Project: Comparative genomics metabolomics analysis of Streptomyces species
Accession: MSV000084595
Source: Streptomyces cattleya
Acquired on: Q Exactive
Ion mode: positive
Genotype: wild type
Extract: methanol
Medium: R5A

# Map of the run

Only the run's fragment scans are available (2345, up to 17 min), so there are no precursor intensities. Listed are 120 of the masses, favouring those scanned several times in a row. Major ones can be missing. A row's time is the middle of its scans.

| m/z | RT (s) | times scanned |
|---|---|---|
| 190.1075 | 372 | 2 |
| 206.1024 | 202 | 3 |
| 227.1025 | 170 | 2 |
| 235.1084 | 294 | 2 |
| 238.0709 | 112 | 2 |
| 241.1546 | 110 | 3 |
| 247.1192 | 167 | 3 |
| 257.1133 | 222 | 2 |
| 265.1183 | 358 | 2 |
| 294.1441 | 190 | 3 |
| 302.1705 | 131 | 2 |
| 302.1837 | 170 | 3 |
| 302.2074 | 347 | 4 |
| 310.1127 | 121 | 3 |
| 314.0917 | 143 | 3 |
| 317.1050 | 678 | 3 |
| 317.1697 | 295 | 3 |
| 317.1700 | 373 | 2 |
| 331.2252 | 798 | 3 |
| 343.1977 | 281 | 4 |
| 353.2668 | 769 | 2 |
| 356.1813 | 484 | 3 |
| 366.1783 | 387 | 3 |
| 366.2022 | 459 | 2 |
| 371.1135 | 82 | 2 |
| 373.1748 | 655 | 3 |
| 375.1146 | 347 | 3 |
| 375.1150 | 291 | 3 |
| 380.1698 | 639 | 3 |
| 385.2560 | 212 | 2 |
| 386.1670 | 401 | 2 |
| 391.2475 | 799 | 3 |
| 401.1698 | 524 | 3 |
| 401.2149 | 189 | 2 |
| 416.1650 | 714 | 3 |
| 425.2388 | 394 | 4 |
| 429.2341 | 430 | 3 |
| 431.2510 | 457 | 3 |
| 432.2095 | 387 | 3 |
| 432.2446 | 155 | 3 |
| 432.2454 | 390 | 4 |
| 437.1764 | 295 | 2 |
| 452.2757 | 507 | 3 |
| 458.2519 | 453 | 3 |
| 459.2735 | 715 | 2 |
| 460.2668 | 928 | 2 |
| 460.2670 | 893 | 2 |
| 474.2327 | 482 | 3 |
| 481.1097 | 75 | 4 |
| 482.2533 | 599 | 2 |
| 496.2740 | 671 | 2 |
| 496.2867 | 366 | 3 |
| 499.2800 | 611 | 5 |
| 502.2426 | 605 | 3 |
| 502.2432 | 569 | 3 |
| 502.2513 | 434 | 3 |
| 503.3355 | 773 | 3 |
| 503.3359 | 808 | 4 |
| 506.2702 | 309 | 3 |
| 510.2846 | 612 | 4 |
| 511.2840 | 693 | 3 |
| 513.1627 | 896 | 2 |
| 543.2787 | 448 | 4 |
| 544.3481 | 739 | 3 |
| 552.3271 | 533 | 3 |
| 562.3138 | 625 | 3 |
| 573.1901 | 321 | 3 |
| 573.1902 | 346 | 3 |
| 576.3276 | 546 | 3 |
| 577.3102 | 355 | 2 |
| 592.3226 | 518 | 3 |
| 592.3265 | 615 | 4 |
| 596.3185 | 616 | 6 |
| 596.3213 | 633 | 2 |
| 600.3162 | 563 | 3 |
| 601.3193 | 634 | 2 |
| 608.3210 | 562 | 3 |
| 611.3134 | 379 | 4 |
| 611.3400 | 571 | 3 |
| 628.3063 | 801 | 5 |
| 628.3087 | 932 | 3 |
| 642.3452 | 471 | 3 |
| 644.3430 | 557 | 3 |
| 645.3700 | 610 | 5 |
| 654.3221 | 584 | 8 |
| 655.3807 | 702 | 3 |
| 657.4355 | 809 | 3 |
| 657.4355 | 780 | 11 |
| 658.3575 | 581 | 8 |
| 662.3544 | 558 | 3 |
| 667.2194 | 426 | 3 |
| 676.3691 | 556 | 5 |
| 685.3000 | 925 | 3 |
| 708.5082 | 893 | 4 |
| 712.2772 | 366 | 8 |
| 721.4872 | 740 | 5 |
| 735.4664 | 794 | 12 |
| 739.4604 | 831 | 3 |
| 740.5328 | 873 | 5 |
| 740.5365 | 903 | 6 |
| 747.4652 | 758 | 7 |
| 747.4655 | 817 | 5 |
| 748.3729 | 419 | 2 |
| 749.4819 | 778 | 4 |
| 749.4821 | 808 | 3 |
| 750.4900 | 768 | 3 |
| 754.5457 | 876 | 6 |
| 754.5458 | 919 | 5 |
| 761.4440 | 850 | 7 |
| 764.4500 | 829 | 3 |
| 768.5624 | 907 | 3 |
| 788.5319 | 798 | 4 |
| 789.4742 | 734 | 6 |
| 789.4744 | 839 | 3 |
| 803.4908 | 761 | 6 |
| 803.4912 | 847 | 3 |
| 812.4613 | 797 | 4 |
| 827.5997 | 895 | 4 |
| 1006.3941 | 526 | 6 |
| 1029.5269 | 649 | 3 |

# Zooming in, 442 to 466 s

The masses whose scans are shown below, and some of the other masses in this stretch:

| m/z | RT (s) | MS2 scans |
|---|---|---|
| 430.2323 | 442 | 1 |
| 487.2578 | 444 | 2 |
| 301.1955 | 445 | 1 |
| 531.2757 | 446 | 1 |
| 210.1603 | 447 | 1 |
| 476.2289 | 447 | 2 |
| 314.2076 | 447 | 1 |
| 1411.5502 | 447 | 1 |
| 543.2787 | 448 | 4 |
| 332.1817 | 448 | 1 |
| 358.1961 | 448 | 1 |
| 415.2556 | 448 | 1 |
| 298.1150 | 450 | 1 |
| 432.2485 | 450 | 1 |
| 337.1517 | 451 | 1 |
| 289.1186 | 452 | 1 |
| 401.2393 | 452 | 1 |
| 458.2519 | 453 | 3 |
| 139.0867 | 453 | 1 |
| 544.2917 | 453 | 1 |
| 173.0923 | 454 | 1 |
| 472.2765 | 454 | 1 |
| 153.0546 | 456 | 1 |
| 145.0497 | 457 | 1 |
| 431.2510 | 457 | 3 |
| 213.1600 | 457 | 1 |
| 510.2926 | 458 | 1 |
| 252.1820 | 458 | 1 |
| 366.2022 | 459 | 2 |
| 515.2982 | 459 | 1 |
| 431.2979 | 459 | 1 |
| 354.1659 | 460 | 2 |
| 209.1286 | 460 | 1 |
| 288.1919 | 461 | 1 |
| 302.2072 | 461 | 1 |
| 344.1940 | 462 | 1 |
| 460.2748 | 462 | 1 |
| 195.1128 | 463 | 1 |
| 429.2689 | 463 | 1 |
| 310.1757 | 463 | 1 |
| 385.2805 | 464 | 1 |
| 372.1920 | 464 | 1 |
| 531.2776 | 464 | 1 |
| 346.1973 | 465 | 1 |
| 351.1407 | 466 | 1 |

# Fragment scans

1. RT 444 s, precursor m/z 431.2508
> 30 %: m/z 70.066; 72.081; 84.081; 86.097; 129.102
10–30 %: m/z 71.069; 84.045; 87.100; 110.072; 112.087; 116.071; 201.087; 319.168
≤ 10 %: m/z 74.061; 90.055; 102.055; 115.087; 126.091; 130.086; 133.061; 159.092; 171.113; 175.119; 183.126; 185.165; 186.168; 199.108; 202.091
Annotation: Small ions: 129.102 C6H13N2O+, 110.072 C5H8N3+, 86.097 C5H12N+, 84.081 C5H10N+, 84.045 C4H6NO+. No confident formula. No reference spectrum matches.

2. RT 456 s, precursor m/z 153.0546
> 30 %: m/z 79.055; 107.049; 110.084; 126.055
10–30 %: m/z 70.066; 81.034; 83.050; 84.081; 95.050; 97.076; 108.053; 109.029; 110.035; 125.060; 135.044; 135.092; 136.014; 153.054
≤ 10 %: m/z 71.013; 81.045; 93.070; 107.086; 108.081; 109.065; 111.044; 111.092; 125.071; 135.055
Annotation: Neutral losses: H2O to 135.044, CO to 125.060, CH2O2 to 107.049, C2H2O3 to 79.055. Small ions: 109.029 C6H5O2+, 107.049 C7H7O+, 95.050 C6H7O+, 83.050 C5H7O+, 79.055 C6H7+. No confident formula. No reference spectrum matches.

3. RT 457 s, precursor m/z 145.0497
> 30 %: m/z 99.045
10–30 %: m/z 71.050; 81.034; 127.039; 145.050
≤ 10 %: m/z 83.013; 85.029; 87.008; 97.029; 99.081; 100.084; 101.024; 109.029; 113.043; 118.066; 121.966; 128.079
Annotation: Ion formula C6H9O4+; adduct and structure open.

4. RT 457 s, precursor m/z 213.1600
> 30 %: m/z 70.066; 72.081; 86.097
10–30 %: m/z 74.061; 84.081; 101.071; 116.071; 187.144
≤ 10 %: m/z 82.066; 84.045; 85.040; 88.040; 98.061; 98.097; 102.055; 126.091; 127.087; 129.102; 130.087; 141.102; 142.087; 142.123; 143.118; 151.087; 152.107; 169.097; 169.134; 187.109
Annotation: Ion formula C11H21N2O2+; adduct and structure open.

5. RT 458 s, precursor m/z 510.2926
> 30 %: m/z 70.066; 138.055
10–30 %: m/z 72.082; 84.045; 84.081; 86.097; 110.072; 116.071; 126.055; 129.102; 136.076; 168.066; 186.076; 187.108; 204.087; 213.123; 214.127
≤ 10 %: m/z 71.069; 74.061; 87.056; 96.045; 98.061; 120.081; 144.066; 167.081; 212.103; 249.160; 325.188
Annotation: Small ions: 138.055 C7H8NO2+, 136.076 C8H10NO+, 126.055 C6H8NO2+, 86.097 C5H12N+, 84.081 C5H10N+. No confident formula. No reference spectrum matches.

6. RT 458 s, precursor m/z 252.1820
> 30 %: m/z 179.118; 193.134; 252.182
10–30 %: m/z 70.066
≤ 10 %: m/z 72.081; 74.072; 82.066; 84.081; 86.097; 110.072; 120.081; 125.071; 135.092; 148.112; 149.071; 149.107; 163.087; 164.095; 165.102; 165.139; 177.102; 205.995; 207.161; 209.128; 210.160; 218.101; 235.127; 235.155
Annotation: Ion formula probably C12H22N5O+.
Possible structures for C12H21N5O [M+H]+ (probability):
  Arglecin, CC(C)Cc1ncc(CCCNC(=N)N)[nH]c1=O, p=0.09
  CC(C)C1C(=O)C(CCCNC(=N)N)=NC=C1N, p=0.09
  not listed, p=0.82

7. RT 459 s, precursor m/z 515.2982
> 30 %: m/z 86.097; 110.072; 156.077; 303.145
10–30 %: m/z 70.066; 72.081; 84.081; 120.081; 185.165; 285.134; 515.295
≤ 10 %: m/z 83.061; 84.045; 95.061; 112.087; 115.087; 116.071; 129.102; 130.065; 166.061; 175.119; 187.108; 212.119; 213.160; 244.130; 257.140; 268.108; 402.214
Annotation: Ion formula probably C26H39N6O5+.

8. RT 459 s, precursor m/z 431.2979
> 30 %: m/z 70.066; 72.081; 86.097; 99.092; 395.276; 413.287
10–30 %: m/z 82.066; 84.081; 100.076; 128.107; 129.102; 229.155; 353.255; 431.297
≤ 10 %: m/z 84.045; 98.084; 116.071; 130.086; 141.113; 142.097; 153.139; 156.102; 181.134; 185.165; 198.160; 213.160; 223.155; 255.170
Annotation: Ion formula C19H39N6O5+; adduct and structure open. Another ion of the same compound would help confirm this.

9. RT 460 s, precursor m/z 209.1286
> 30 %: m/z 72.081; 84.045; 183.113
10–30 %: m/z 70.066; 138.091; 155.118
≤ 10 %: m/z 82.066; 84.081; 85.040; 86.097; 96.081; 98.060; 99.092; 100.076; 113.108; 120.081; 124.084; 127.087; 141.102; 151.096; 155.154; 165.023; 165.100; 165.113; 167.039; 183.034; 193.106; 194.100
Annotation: Ion formula probably C11H17N2O2+.

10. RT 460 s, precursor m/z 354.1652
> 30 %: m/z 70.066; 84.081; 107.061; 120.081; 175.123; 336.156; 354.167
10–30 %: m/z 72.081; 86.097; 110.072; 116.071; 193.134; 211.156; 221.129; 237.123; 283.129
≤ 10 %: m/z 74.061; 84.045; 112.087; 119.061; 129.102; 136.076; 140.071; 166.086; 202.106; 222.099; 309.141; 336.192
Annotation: Neutral losses: H2O to 336.156. Ion formula probably C16H24N3O6+. A better scan would help confirm this.
Possible structures for C16H23N3O6 [M+H]+ (probability):
  Thr-Ser-Phe, CC(O)C(N)C(=O)NC(CO)C(=O)NC(Cc1ccccc1)C(=O)O, p=0.23
  not listed, p=0.77

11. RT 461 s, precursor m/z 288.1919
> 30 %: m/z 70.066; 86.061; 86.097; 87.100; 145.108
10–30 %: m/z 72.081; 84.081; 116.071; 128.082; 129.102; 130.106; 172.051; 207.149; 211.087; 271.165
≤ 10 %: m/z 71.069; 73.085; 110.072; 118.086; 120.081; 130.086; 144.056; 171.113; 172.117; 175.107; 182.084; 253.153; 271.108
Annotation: Neutral losses: NH3 to 271.165. C13H26N3O4+; most likely C13H25N3O4 as [M+H]+. No structure assigned.
Possible structures for C13H25N3O4 [M+H]+ (probability):
  Ile-Gly-Val, CCC(C)C(N)C(=O)NCC(=O)NC(C(=O)O)C(C)C, p=0.14
  Gly-Val-Ile, CCC(C)C(NC(=O)C(NC(=O)CN)C(C)C)C(=O)O, p=0.08
  Gly-Ile-Val, CCC(C)C(NC(=O)CN)C(=O)NC(C(=O)O)C(C)C, p=0.08
  Val-Gly-Ile, CCC(C)C(NC(=O)CNC(=O)C(N)C(C)C)C(=O)O, p=0.08
  not listed, p=0.62

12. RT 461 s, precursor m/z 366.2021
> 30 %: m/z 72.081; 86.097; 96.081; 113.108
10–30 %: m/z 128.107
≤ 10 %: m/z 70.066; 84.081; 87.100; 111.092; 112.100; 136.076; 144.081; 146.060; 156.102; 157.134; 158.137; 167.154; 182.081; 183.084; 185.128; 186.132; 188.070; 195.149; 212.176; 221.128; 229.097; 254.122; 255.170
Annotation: Ion formula probably C18H28N3O5+.

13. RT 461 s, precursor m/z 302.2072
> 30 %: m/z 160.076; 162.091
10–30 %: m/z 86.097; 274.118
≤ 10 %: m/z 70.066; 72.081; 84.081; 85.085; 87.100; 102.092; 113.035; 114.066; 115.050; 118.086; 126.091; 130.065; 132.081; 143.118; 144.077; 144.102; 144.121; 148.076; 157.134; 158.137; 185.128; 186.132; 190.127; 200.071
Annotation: C14H28N3O4+; most likely C14H27N3O4 as [M+H]+. No structure assigned. A better scan would help confirm this.

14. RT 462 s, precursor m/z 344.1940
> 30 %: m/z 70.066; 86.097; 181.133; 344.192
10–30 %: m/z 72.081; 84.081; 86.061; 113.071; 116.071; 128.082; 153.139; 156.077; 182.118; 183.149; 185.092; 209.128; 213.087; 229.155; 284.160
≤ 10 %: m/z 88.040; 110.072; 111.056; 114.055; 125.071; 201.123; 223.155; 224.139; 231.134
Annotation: Small ions: 156.077 C6H10N3O2+, 128.082 C5H10N3O+, 116.071 C5H10NO2+, 86.097 C5H12N+, 84.081 C5H10N+. No confident formula. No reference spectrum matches.

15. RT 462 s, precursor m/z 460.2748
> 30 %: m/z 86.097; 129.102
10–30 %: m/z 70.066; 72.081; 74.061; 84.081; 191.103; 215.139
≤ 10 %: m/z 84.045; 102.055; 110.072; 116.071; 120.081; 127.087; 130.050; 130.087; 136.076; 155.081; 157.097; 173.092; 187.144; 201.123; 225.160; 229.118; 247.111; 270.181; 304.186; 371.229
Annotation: Ion formula probably C20H38N5O7+.

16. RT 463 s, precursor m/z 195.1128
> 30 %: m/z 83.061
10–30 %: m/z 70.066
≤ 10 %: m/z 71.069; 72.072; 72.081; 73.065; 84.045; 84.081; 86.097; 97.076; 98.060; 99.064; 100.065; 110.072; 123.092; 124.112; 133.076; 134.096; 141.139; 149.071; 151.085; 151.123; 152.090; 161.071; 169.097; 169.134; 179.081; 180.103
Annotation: Ion formula probably C10H15N2O2+.

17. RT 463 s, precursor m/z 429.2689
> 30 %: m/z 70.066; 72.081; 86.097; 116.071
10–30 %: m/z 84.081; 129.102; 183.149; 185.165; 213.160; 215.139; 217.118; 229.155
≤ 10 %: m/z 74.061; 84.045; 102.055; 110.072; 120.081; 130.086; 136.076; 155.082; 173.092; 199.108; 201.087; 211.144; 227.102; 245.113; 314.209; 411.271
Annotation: Small ions: 129.102 C6H13N2O+, 116.071 C5H10NO2+, 86.097 C5H12N+, 84.081 C5H10N+, 84.045 C4H6NO+. No confident formula. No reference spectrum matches.

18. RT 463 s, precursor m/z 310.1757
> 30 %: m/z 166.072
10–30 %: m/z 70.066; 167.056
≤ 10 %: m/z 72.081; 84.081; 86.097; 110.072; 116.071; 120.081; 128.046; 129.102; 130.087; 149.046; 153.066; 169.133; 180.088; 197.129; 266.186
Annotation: Ion formula probably C15H24N3O4+. Another ion of the same compound would help confirm this.

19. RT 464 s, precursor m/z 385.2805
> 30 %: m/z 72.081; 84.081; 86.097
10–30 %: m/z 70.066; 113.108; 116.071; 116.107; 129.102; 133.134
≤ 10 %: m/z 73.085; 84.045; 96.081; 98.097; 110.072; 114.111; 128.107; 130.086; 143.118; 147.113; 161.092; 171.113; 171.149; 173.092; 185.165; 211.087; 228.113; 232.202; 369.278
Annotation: Small ions: 129.102 C6H13N2O+, 116.107 C6H14NO+, 116.071 C5H10NO2+, 86.097 C5H12N+, 84.081 C5H10N+. No confident formula. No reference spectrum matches.

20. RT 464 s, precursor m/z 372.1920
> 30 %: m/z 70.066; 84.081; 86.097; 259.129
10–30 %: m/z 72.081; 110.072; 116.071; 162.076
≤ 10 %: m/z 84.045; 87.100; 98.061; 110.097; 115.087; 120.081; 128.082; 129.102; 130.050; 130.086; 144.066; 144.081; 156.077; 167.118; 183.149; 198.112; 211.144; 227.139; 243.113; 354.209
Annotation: Small ions: 162.076 C6H12NO4+, 116.071 C5H10NO2+, 110.072 C5H8N3+, 86.097 C5H12N+, 84.081 C5H10N+. No confident formula. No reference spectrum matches.

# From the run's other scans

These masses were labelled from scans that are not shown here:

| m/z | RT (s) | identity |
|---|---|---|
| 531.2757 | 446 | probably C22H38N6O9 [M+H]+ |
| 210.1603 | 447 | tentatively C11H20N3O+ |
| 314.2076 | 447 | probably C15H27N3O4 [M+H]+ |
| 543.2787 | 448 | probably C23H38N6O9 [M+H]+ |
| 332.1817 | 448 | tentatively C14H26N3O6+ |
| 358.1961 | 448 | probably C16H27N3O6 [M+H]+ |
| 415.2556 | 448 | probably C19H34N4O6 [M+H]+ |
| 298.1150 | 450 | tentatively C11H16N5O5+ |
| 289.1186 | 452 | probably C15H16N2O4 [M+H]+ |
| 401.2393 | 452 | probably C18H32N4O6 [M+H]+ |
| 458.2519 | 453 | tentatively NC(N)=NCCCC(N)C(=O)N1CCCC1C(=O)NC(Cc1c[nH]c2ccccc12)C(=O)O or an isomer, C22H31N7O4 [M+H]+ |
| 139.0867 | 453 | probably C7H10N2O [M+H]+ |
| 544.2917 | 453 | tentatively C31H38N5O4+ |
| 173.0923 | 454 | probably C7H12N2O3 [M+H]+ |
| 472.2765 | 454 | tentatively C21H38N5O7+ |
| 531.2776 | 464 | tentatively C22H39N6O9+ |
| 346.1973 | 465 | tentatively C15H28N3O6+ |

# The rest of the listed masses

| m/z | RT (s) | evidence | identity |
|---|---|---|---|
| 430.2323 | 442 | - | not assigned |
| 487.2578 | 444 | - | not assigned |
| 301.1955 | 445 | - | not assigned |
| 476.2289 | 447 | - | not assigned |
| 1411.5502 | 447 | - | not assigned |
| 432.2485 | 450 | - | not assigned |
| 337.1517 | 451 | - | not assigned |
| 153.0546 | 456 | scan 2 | not assigned |
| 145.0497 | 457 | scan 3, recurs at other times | C6H9O4+ (perhaps background, or a peak's tail) |
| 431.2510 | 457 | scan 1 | not assigned |
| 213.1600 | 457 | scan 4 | C11H21N2O2+ |
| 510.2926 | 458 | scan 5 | not assigned |
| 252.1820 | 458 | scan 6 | tentatively C12H22N5O+ |
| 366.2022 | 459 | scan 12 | tentatively C18H28N3O5+ |
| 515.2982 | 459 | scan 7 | tentatively C26H39N6O5+ |
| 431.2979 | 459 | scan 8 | probably C19H39N6O5+ |
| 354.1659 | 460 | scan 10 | tentatively C16H24N3O6+ |
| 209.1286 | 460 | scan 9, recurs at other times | tentatively C11H17N2O2+ (perhaps background, or a peak's tail) |
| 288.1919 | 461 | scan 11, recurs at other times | probably C13H25N3O4 [M+H]+ (perhaps background, or a peak's tail) |
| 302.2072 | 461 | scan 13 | probably C14H27N3O4 [M+H]+ |
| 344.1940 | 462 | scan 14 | not assigned |
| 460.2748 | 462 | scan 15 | tentatively C20H38N5O7+ |
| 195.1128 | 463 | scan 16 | tentatively C10H15N2O2+ |
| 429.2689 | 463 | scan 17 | not assigned |
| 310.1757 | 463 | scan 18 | tentatively C15H24N3O4+ |
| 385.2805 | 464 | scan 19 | not assigned |
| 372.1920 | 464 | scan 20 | not assigned |
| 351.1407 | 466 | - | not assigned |